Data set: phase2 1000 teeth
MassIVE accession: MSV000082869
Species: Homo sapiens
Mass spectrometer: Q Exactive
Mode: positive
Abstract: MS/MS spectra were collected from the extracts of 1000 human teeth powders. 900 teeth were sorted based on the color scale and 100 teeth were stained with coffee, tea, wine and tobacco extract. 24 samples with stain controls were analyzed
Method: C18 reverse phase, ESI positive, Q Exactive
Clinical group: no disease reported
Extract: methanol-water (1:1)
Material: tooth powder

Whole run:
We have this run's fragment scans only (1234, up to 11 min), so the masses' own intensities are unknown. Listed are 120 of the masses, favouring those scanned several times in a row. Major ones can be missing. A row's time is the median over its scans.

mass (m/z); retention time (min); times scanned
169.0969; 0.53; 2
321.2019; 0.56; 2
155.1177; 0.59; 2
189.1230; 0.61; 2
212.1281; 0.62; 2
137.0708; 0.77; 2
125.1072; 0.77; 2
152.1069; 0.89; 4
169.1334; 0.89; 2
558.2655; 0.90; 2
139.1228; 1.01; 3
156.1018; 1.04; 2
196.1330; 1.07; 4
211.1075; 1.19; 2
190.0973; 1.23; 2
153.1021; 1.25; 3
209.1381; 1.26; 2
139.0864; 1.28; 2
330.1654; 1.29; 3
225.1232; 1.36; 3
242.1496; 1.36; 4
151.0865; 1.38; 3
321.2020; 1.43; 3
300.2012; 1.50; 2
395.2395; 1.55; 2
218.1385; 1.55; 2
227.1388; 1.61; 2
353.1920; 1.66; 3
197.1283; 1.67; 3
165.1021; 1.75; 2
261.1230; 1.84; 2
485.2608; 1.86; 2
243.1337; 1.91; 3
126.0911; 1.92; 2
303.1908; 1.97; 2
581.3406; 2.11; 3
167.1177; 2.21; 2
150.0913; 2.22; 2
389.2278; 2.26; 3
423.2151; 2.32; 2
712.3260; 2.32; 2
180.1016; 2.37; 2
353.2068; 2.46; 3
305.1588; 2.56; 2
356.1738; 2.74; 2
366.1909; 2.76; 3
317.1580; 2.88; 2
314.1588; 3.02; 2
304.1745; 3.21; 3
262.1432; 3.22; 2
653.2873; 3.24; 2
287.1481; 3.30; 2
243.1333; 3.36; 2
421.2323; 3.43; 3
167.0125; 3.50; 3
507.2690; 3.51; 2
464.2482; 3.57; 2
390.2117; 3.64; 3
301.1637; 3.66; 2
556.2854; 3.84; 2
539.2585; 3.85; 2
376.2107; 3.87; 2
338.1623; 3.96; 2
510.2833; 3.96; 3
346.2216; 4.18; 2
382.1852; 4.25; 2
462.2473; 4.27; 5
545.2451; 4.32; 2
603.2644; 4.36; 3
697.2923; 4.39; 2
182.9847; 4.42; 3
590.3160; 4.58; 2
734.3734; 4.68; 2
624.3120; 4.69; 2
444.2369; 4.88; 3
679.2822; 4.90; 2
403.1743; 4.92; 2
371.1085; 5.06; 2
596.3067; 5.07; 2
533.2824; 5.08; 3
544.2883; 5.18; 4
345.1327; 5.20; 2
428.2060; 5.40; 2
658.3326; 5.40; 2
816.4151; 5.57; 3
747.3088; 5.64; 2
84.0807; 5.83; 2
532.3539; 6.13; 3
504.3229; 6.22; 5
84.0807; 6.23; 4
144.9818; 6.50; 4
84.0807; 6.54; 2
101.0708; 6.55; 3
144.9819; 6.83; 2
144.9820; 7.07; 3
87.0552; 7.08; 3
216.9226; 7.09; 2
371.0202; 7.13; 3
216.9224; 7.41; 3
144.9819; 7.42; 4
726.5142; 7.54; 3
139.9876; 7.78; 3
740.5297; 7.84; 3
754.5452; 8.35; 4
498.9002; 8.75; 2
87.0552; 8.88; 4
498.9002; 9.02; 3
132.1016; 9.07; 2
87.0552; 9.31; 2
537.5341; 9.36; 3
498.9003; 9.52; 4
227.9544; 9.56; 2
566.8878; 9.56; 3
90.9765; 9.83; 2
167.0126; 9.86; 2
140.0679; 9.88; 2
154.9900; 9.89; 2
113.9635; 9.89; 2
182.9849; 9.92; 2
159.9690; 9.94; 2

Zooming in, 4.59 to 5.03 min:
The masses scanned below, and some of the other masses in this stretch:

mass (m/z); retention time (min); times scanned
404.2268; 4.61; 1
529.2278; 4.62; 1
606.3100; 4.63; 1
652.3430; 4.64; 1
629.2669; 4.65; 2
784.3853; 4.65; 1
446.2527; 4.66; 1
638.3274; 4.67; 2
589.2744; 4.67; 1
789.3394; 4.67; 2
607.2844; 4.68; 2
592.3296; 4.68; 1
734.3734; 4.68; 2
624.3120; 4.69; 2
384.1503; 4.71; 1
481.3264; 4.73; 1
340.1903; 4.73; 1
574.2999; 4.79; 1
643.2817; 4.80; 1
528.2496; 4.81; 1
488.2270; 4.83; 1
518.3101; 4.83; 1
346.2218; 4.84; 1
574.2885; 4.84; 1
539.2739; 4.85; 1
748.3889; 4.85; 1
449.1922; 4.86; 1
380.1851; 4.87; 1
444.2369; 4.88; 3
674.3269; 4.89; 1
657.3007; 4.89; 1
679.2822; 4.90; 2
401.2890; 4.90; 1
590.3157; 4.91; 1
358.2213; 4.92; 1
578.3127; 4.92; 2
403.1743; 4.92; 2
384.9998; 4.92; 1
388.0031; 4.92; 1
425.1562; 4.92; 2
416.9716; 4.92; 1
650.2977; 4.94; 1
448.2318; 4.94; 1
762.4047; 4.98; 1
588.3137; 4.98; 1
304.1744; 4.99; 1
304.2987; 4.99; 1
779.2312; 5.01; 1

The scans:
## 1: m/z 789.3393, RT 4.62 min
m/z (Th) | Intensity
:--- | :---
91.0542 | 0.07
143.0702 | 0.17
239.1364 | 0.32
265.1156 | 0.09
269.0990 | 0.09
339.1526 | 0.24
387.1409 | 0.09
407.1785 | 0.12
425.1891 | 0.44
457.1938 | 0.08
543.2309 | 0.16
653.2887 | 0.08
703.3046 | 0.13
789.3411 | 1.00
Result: Fragments with one fitting formula: 91.0542 C7H7+.

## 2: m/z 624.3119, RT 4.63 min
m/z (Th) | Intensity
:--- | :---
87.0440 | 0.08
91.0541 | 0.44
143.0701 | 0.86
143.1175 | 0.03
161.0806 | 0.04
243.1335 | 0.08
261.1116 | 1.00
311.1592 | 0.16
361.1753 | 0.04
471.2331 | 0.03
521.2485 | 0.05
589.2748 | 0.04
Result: Fragments with one fitting formula: 91.0541 C7H7+, 87.0440 C4H7O2+. Possible markers: 91.0541 (benzyl or tropylium).

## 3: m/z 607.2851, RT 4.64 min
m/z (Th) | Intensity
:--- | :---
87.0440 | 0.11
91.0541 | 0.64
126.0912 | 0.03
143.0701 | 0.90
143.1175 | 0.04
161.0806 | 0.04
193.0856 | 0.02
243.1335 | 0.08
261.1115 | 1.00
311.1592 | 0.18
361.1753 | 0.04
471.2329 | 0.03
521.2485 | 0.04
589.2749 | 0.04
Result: Ranked ion formulas (unconfirmed): C30H43N2O11+, score 0.27. Fragments with one fitting formula: 91.0541 C7H7+, 87.0440 C4H7O2+. Possible markers: 91.0541 (benzyl or tropylium).

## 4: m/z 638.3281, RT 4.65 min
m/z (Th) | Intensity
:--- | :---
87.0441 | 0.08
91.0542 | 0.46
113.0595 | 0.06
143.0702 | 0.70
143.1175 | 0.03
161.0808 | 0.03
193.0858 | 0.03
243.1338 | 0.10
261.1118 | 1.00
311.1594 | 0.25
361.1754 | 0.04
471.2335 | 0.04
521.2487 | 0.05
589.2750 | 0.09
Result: Ranked ion formulas (unconfirmed): C29H53NO12P+, score 0.24. Fragments with one fitting formula: 91.0542 C7H7+, 87.0441 C4H7O2+. Possible markers: 91.0542 (benzyl or tropylium).

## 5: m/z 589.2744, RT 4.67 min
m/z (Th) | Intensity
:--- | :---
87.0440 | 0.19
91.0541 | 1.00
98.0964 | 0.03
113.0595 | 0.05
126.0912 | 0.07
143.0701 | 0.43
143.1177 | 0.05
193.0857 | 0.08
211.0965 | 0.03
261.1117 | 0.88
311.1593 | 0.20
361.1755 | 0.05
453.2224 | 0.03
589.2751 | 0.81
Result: Fragments with one fitting formula: 91.0541 C7H7+, 87.0440 C4H7O2+. Possible markers: 91.0541 (benzyl or tropylium).

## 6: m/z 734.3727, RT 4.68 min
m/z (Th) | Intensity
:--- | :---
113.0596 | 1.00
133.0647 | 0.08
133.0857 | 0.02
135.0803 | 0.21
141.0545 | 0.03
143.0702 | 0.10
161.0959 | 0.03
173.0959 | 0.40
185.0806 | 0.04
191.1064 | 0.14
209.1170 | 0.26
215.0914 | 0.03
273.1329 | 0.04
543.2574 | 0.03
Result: Ranked ion formulas (unconfirmed): C38H56NO13+, score 0.15.

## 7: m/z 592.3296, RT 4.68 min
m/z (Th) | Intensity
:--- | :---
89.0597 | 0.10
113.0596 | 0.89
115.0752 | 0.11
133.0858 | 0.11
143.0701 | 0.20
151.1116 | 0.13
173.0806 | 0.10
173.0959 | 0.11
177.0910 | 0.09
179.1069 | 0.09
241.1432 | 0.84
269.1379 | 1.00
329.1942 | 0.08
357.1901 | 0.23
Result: Ranked ion formulas (unconfirmed): C28H50NO12+, score 0.39; C32H50NO7S+, score 0.09. Fragments with one fitting formula: 89.0597 C4H9O2+.

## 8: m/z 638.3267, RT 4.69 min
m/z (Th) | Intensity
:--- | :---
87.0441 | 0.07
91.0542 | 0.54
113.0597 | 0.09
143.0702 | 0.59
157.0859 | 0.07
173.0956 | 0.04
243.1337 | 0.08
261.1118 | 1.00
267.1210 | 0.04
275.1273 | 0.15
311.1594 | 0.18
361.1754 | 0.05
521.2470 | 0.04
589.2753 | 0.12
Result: Fragments with one fitting formula: 91.0542 C7H7+, 87.0441 C4H7O2+. Possible markers: 91.0542 (benzyl or tropylium).

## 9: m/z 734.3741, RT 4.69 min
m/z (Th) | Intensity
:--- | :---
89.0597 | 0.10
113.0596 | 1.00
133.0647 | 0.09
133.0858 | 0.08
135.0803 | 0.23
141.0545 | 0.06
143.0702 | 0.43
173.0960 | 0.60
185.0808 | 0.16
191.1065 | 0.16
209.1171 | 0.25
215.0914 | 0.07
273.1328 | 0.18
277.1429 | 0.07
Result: Best ion formula, uncertain: C34H52N7O11+. This spectrum alone may not be enough to confirm it. (p = 0.55).
Annotated peaks:
  m/z 89.0597 C4H9O2+
  m/z 113.0596 C6H9O2+
  m/z 133.0647 C9H9O+
  m/z 133.0858 C6H13O3+
  m/z 135.0803 C9H11O+
  m/z 141.0545 C7H9O3+
  m/z 143.0702 C7H11O3+
  m/z 173.0960 C12H13O+
  m/z 191.1065 C12H15O2+
  m/z 209.1171 C12H17O3+

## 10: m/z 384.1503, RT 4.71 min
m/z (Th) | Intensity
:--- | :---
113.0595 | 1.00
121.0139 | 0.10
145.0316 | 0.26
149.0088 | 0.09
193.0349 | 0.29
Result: Best ion formula, uncertain: C14H26NO11+. (p = 0.52).
Annotated peaks:
  m/z 113.0595 C6H9O2+
  m/z 121.0139 C3H5O5+
  m/z 149.0088 C4H5O6+
  m/z 193.0349 C6H9O7+

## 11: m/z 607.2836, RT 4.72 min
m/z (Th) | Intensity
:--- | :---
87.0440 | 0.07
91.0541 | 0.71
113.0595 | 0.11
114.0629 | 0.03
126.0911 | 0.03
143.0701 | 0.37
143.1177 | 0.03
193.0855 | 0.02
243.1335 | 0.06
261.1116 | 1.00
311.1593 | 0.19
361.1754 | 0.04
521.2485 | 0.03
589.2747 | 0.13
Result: Ranked ion formulas (unconfirmed): C30H43N2O11+, score 0.23. Mass differences fit H2O to 589.2747. Fragments with one fitting formula: 91.0541 C7H7+, 87.0440 C4H7O2+. Possible markers: 91.0541 (benzyl or tropylium).

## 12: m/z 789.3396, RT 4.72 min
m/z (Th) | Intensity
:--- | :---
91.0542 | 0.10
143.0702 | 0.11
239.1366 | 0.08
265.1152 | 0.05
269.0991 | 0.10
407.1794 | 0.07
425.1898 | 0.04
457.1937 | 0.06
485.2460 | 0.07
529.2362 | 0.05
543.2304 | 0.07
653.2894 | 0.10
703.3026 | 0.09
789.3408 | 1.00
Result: Fragments with one fitting formula: 91.0542 C7H7+. Possible markers: 91.0542 (benzyl or tropylium).

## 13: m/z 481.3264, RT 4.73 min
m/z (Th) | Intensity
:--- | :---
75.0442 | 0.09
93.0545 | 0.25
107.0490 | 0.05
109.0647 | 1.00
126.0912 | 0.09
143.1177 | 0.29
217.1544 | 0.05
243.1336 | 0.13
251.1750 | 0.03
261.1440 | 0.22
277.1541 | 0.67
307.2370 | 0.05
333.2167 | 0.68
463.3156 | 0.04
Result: Ranked ion formulas (unconfirmed): C26H45N2O6+, score 0.67. The first would be C26H44N2O6 as [M+H]+. Under C26H45N2O6+: fragments: 463.3156 C26H43N2O5+, 333.2167 C19H29N2O3+, 307.2370 C18H31N2O2+, 277.1541 C15H21N2O3+, 261.1440 C11H21N2O5+, 243.1336 C11H19N2O4+, 217.1544 C10H21N2O3+, 143.1177 C7H15N2O+, 126.0912 C7H12NO+, 109.0647 C7H9O+, 107.0490 C7H7O+, 93.0545 C3H9O3+, 75.0442 C3H7O2+.

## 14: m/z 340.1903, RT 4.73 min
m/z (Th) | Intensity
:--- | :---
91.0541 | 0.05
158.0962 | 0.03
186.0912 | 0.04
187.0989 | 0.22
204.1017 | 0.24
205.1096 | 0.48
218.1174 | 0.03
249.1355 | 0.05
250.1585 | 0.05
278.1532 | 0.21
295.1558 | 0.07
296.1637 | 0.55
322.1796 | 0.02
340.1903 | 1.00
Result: The ion is C21H26NO3+. (p = 0.98).
Annotated peaks:
  m/z 91.0541 C7H7+
  m/z 158.0962 C11H12N+
  m/z 186.0912 C12H12NO+
  m/z 187.0989 C12H13NO+•
  m/z 204.1017 C12H14NO2+
  m/z 205.1096 C12H15NO2+•
  m/z 218.1174 C13H16NO2+
  m/z 250.1585 C18H20N+
  m/z 278.1532 C19H20NO+
  m/z 295.1558 C19H21NO2+•
  m/z 296.1637 C19H22NO2+
  m/z 340.1903 precursor

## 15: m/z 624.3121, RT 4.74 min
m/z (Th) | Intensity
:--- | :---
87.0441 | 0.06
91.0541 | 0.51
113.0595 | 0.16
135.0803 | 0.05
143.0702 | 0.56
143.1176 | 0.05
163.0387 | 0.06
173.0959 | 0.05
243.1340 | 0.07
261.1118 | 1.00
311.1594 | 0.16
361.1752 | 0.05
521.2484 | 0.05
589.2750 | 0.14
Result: Mass differences fit H2O + NH3 to 589.2750. Fragments with one fitting formula: 91.0541 C7H7+, 87.0441 C4H7O2+. Possible markers: 91.0541 (benzyl or tropylium).

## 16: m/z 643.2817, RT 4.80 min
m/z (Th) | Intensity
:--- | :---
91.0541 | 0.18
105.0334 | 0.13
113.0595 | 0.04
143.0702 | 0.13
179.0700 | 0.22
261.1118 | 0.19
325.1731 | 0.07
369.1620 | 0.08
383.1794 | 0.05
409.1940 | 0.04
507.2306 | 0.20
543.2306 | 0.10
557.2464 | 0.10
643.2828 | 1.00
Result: Fragments with one fitting formula: 91.0541 C7H7+. Possible markers: 91.0541 (benzyl or tropylium).

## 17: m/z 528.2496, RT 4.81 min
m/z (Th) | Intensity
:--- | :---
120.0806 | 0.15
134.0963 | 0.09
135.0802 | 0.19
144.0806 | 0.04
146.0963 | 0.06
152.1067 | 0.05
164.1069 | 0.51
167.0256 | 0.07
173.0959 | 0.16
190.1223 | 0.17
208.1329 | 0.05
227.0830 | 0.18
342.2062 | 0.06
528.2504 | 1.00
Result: Ranked ion formulas (unconfirmed): C29H39NO6P+, score 0.66. The first would be C29H38NO6P as [M+H]+. Under C29H39NO6P+: fragments: 342.2062 C21H28NO3+, 227.0830 C11H16O3P+, 208.1329 C12H18NO2+, 190.1223 C12H16NO+, 173.0959 C12H13O+, 164.1069 C10H14NO+, 152.1067 C9H14NO+, 146.0963 C10H12N+, 144.0806 C10H10N+, 135.0802 C9H11O+, 134.0963 C9H12N+, 120.0806 C8H10N+.

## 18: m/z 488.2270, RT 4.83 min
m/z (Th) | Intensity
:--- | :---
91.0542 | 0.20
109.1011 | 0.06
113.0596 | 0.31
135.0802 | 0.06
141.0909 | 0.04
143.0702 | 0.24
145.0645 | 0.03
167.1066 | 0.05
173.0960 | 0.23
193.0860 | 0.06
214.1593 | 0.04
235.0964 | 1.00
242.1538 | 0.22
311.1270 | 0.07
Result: The ion is C26H34NO8+. (p = 0.99).
Annotated peaks:
  m/z 91.0542 C7H7+
  m/z 109.1011 C8H13+
  m/z 113.0596 C6H9O2+
  m/z 135.0802 C9H11O+
  m/z 143.0702 C7H11O3+
  m/z 167.1066 C10H15O2+
  m/z 173.0960 C12H13O+
  m/z 193.0860 C11H13O3+
  m/z 235.0964 C13H15O4+
  m/z 242.1538 C16H20NO+
  m/z 311.1270 C19H19O4+

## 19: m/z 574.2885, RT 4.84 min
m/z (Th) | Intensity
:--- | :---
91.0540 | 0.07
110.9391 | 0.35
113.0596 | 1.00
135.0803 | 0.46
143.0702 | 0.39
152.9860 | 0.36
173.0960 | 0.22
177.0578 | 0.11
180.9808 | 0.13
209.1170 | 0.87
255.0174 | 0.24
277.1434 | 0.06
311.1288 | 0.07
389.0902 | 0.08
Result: Ranked ion formulas (unconfirmed): C26H50KNO8P+, score 0.09. Fragments with one fitting formula: 91.0540 C7H7+.

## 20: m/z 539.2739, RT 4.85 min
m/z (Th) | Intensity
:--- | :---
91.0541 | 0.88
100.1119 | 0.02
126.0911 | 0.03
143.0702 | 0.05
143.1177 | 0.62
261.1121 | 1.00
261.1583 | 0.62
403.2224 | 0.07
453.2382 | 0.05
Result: Ranked ion formulas (unconfirmed): C30H39N2O7+, score 0.13. Fragments with one fitting formula: 91.0541 C7H7+. Possible markers: 91.0541 (benzyl or tropylium).

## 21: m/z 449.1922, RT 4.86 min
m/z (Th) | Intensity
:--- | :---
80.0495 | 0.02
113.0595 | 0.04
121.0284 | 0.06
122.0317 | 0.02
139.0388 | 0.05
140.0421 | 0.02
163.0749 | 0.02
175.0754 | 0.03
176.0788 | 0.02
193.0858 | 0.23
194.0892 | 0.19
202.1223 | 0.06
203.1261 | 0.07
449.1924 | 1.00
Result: [M+Na]+ of C25H30O6; best candidate, uncertain: C=C(C)C(=O)OCC(O)COc1ccc(C(C)(C)c2ccc(OCC3CO3)cc2)cc1. (p = 0.68). Class: Benzene and substituted derivatives. This ion alone may not settle the call.
Annotated peaks:
  m/z 113.0595 C6H9O2+
  m/z 121.0284 C7H5O2+
  m/z 139.0388 C7H7O3+
  m/z 163.0749 C10H11O2+
  m/z 175.0754 C11H11O2+
  m/z 193.0858 C11H13O3+
  m/z 449.1924 precursor

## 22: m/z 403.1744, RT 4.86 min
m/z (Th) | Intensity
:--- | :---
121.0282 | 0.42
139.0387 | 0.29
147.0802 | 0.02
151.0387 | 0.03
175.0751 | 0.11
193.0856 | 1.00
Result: Ion C22H27O7+, likely [M+H]+ of C22H26O7; structure open. (p = 0.89).
Annotated peaks:
  m/z 121.0282 C7H5O2+
  m/z 139.0387 C7H7O3+
  m/z 175.0751 C11H11O2+
  m/z 193.0856 C11H13O3+

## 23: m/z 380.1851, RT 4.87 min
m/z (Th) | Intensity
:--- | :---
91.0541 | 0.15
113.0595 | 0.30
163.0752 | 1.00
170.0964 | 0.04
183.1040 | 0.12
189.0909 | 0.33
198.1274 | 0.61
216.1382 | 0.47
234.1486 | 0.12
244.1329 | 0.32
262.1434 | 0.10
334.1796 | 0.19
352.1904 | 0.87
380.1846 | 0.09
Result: Ion C23H26NO4+, likely [M+H]+ of C23H25NO4; structure open. (p = 0.84).
Annotated peaks:
  m/z 91.0541 C7H7+
  m/z 113.0595 C6H9O2+
  m/z 163.0752 C10H11O2+
  m/z 170.0964 C12H12N+
  m/z 183.1040 C13H13N+•
  m/z 189.0909 C12H13O2+
  m/z 198.1274 C14H16N+
  m/z 216.1382 C14H18NO+
  m/z 234.1486 C14H20NO2+
  m/z 244.1329 C15H18NO2+
  m/z 262.1434 C15H20NO3+
  m/z 334.1796 C22H24NO2+
  m/z 352.1904 C22H26NO3+
  m/z 380.1846 precursor

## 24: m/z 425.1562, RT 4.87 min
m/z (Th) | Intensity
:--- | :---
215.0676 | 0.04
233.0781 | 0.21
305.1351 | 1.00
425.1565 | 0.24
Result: Appears at about the same time as scan 22, and the two masses fit one molecule, C22H26O7, as [M+H]+ there and [M+Na]+ here. That would make the ion C22H26NaO7+.
Annotated peaks:
  m/z 233.0781 C11H14NaO4+
  m/z 305.1351 C15H22NaO5+
  m/z 425.1565 precursor

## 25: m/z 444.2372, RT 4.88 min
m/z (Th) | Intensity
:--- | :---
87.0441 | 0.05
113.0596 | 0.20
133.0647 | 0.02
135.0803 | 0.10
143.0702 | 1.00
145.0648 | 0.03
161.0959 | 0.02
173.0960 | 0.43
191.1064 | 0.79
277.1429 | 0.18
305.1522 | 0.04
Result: Elutes with scan 21, and the two masses fit one molecule, C25H30O6, as [M+Na]+ there and [M+NH4]+ here. [M+NH4]+ of C25H30O6, probably C=C(C)C(=O)OCC(O)COc1ccc(C(C)(C)c2ccc(OCC3CO3)cc2)cc1. (p = 0.72).
Annotated peaks:
  m/z 87.0441 C4H7O2+
  m/z 113.0596 C6H9O2+
  m/z 135.0803 C9H11O+
  m/z 143.0702 C7H11O3+
  m/z 173.0960 C12H13O+
  m/z 191.1064 C12H15O2+
  m/z 277.1429 C16H21O4+
Structure candidates for C25H30O6 [M+NH4]+, most likely first:
  C=C(C)C(=O)OCC(O)COc1ccc(C(C)(C)c2ccc(OCC3CO3)cc2)cc1, p=0.72
  something else, p=0.28

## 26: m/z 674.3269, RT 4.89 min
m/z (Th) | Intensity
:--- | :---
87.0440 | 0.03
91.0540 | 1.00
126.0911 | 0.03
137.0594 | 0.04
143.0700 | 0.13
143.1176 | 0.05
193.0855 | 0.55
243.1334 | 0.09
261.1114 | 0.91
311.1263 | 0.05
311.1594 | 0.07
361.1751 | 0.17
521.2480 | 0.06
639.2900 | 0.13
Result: Mass differences fit H2O + NH3 to 639.2900. Fragments with one fitting formula: 91.0540 C7H7+. Possible markers: 91.0540 (benzyl or tropylium).

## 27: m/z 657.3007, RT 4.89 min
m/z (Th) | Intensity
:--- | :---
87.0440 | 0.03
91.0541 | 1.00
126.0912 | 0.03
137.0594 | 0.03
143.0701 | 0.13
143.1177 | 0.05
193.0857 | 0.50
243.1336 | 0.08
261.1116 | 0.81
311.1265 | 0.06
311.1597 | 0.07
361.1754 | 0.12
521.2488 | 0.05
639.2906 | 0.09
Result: Ranked ion formulas (unconfirmed): C34H45N2O11+, score 0.22. Fragments with one fitting formula: 91.0541 C7H7+. Possible markers: 91.0541 (benzyl or tropylium).

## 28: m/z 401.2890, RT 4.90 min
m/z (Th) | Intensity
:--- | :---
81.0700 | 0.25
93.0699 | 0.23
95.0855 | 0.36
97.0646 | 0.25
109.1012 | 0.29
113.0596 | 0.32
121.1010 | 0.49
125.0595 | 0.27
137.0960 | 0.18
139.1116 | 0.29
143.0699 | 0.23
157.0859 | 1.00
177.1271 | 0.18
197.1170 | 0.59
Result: Ion C22H41O6+, likely [M+H]+ of C22H40O6; structure open. (p = 0.83).
Annotated peaks:
  m/z 81.0700 C6H9+
  m/z 93.0699 C7H9+
  m/z 95.0855 C7H11+
  m/z 97.0646 C6H9O+
  m/z 109.1012 C8H13+
  m/z 113.0596 C6H9O2+
  m/z 121.1010 C9H13+
  m/z 125.0595 C7H9O2+
  m/z 137.0960 C9H13O+
  m/z 139.1116 C9H15O+
  m/z 143.0699 C7H11O3+
  m/z 157.0859 C8H13O3+
  m/z 177.1271 C12H17O+
  m/z 197.1170 C11H17O3+

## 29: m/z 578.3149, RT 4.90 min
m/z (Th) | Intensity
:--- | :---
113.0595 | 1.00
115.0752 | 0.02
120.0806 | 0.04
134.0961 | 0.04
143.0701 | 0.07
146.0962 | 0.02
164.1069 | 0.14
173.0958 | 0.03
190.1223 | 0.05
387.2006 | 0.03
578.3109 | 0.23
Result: Ranked ion formulas (unconfirmed): C27H48NO12+, score 0.81; C31H48NO7S+, score 0.15. The first would be C27H47NO12 as [M+H]+. Under C27H48NO12+: assigned product ions: 190.1223 C12H16NO+, 164.1069 C10H14NO+, 143.0701 C7H11O3+, 120.0806 C8H10N+, 113.0595 C6H9O2+.

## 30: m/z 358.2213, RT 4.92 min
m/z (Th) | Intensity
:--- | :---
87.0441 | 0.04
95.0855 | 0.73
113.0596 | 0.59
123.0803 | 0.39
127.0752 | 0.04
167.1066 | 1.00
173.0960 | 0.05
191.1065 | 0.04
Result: Ion C18H32NO6+, likely [M+NH4]+ of C18H28O6; structure open. (p = 0.98). Class: Carboxylic acids and derivatives.
Annotated peaks:
  m/z 95.0855 C7H11+
  m/z 113.0596 C6H9O2+
  m/z 123.0803 C8H11O+
  m/z 167.1066 C10H15O2+
  m/z 173.0960 C12H13O+
  m/z 191.1065 C12H15O2+

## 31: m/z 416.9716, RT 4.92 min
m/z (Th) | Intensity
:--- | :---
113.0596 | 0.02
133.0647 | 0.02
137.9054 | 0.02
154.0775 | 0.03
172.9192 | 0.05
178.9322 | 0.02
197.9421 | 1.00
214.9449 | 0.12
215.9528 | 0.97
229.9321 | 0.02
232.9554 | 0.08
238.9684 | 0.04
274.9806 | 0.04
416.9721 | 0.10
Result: Reads as inorganic or metal-containing ion. (p = 0.80)

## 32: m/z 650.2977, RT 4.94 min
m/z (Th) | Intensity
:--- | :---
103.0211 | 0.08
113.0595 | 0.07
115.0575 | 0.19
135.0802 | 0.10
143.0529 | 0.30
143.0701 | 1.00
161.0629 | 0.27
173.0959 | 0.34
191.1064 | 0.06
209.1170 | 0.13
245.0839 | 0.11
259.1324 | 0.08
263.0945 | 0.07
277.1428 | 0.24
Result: Ranked ion formulas (unconfirmed): C33H48NO10S+, score 0.16.

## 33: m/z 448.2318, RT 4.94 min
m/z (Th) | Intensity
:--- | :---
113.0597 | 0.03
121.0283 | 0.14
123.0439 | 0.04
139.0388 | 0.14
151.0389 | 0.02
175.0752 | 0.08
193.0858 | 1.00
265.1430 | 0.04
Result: Ion C24H34NO7+, likely [M+NH4]+ of C24H30O7; structure open. (p = 0.74).
Annotated peaks:
  m/z 121.0283 C7H5O2+
  m/z 139.0388 C7H7O3+
  m/z 175.0752 C11H11O2+
  m/z 193.0858 C11H13O3+
  m/z 265.1430 C15H21O4+

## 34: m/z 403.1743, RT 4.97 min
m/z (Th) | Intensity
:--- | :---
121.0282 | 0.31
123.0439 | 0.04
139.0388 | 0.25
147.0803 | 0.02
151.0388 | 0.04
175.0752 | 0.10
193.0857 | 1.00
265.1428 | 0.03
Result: Ion C22H27O7+, likely [M+H]+ of C22H26O7; structure open. (p = 0.89). Class: Benzene and substituted derivatives.
Annotated peaks:
  m/z 121.0282 C7H5O2+
  m/z 123.0439 C7H7O2+
  m/z 139.0388 C7H7O3+
  m/z 175.0752 C11H11O2+
  m/z 193.0857 C11H13O3+

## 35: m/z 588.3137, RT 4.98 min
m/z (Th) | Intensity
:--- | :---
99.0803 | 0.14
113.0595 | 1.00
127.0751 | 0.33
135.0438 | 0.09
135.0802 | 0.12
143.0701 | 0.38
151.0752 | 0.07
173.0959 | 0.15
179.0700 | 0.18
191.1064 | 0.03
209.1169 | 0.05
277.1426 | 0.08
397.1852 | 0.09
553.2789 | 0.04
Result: Ion C32H46NO9+, likely [M+NH4]+ of C32H42O9; structure open. (p = 0.97).
Annotated peaks:
  m/z 99.0803 C6H11O+
  m/z 113.0595 C6H9O2+
  m/z 127.0751 C7H11O2+
  m/z 135.0438 C8H7O2+
  m/z 135.0802 C9H11O+
  m/z 143.0701 C7H11O3+
  m/z 151.0752 C9H11O2+
  m/z 173.0959 C12H13O+
  m/z 179.0700 C10H11O3+
  m/z 209.1169 C12H17O3+
  m/z 277.1426 C16H21O4+
  m/z 397.1852 C20H29O8+

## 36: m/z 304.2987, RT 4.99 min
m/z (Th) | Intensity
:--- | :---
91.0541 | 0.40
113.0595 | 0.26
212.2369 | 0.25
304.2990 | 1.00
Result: [M]+ of C21H38N: Benzododecinium, CCCCCCCCCCCC[N+](C)(C)Cc1ccccc1, or an isomer much like it. (p = 0.97).
Annotated peaks:
  m/z 91.0541 C7H7+
  m/z 212.2369 C14H30N+
  m/z 304.2990 precursor

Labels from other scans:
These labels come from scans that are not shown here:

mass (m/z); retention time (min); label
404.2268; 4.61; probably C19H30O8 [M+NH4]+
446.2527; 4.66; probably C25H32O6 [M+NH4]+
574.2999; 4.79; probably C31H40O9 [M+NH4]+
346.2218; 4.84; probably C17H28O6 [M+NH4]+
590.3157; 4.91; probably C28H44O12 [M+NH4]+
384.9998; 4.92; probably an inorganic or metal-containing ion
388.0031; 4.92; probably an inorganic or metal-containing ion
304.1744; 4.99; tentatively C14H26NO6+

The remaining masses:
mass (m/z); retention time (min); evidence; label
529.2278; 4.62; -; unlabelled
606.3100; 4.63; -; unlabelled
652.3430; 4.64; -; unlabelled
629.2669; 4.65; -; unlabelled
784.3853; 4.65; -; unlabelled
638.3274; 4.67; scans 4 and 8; unlabelled
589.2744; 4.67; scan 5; unlabelled
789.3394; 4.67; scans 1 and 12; unlabelled
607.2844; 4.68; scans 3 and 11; unlabelled
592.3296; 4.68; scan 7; unlabelled
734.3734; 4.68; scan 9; tentatively C34H52N7O11+
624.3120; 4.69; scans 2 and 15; unlabelled
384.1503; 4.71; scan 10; tentatively C14H26NO11+
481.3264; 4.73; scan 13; unlabelled
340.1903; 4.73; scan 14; C21H26NO3+
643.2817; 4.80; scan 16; unlabelled
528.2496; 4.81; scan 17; unlabelled
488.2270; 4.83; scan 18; C26H34NO8+
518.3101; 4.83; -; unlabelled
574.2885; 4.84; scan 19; unlabelled
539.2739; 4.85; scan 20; unlabelled
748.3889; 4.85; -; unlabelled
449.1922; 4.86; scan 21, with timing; probably [M+Na]+ of the molecule that gives 444.2369 (C25H30O6)
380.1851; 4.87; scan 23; probably C23H25NO4 [M+H]+
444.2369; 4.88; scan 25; likely C=C(C)C(=O)OCC(O)COc1ccc(C(C)(C)c2ccc(OCC3CO3)cc2)cc1, C25H30O6 [M+NH4]+
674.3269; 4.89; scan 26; unlabelled
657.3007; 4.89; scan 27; unlabelled
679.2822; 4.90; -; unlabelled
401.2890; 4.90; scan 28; probably C22H40O6 [M+H]+
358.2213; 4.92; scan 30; probably C18H28O6 [M+NH4]+
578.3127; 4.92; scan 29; unlabelled
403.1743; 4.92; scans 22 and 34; probably C22H26O7 [M+H]+
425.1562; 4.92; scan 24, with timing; probably [M+Na]+ of the molecule that gives 403.1743 (C22H26O7)
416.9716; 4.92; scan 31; probably an inorganic or metal-containing ion
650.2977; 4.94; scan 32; unlabelled
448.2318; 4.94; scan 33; probably C24H30O7 [M+NH4]+
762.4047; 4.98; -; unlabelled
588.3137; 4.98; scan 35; probably C32H42O9 [M+NH4]+
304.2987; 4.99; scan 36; Benzododecinium or an isomer, C21H38N [M]+, usually a lab contaminant
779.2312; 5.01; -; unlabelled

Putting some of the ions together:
- At 4.88 min, 2 masses probably come from one molecule, likely C=C(C)C(=O)OCC(O)COc1ccc(C(C)(C)c2ccc(OCC3CO3)cc2)cc1 (C25H30O6): 444.2369 [M+NH4]+ and 449.1922 [M+Na]+.
- At 4.92 min, 2 masses probably come from one molecule, C22H26O7: 403.1743 [M+H]+ and 425.1562 [M+Na]+.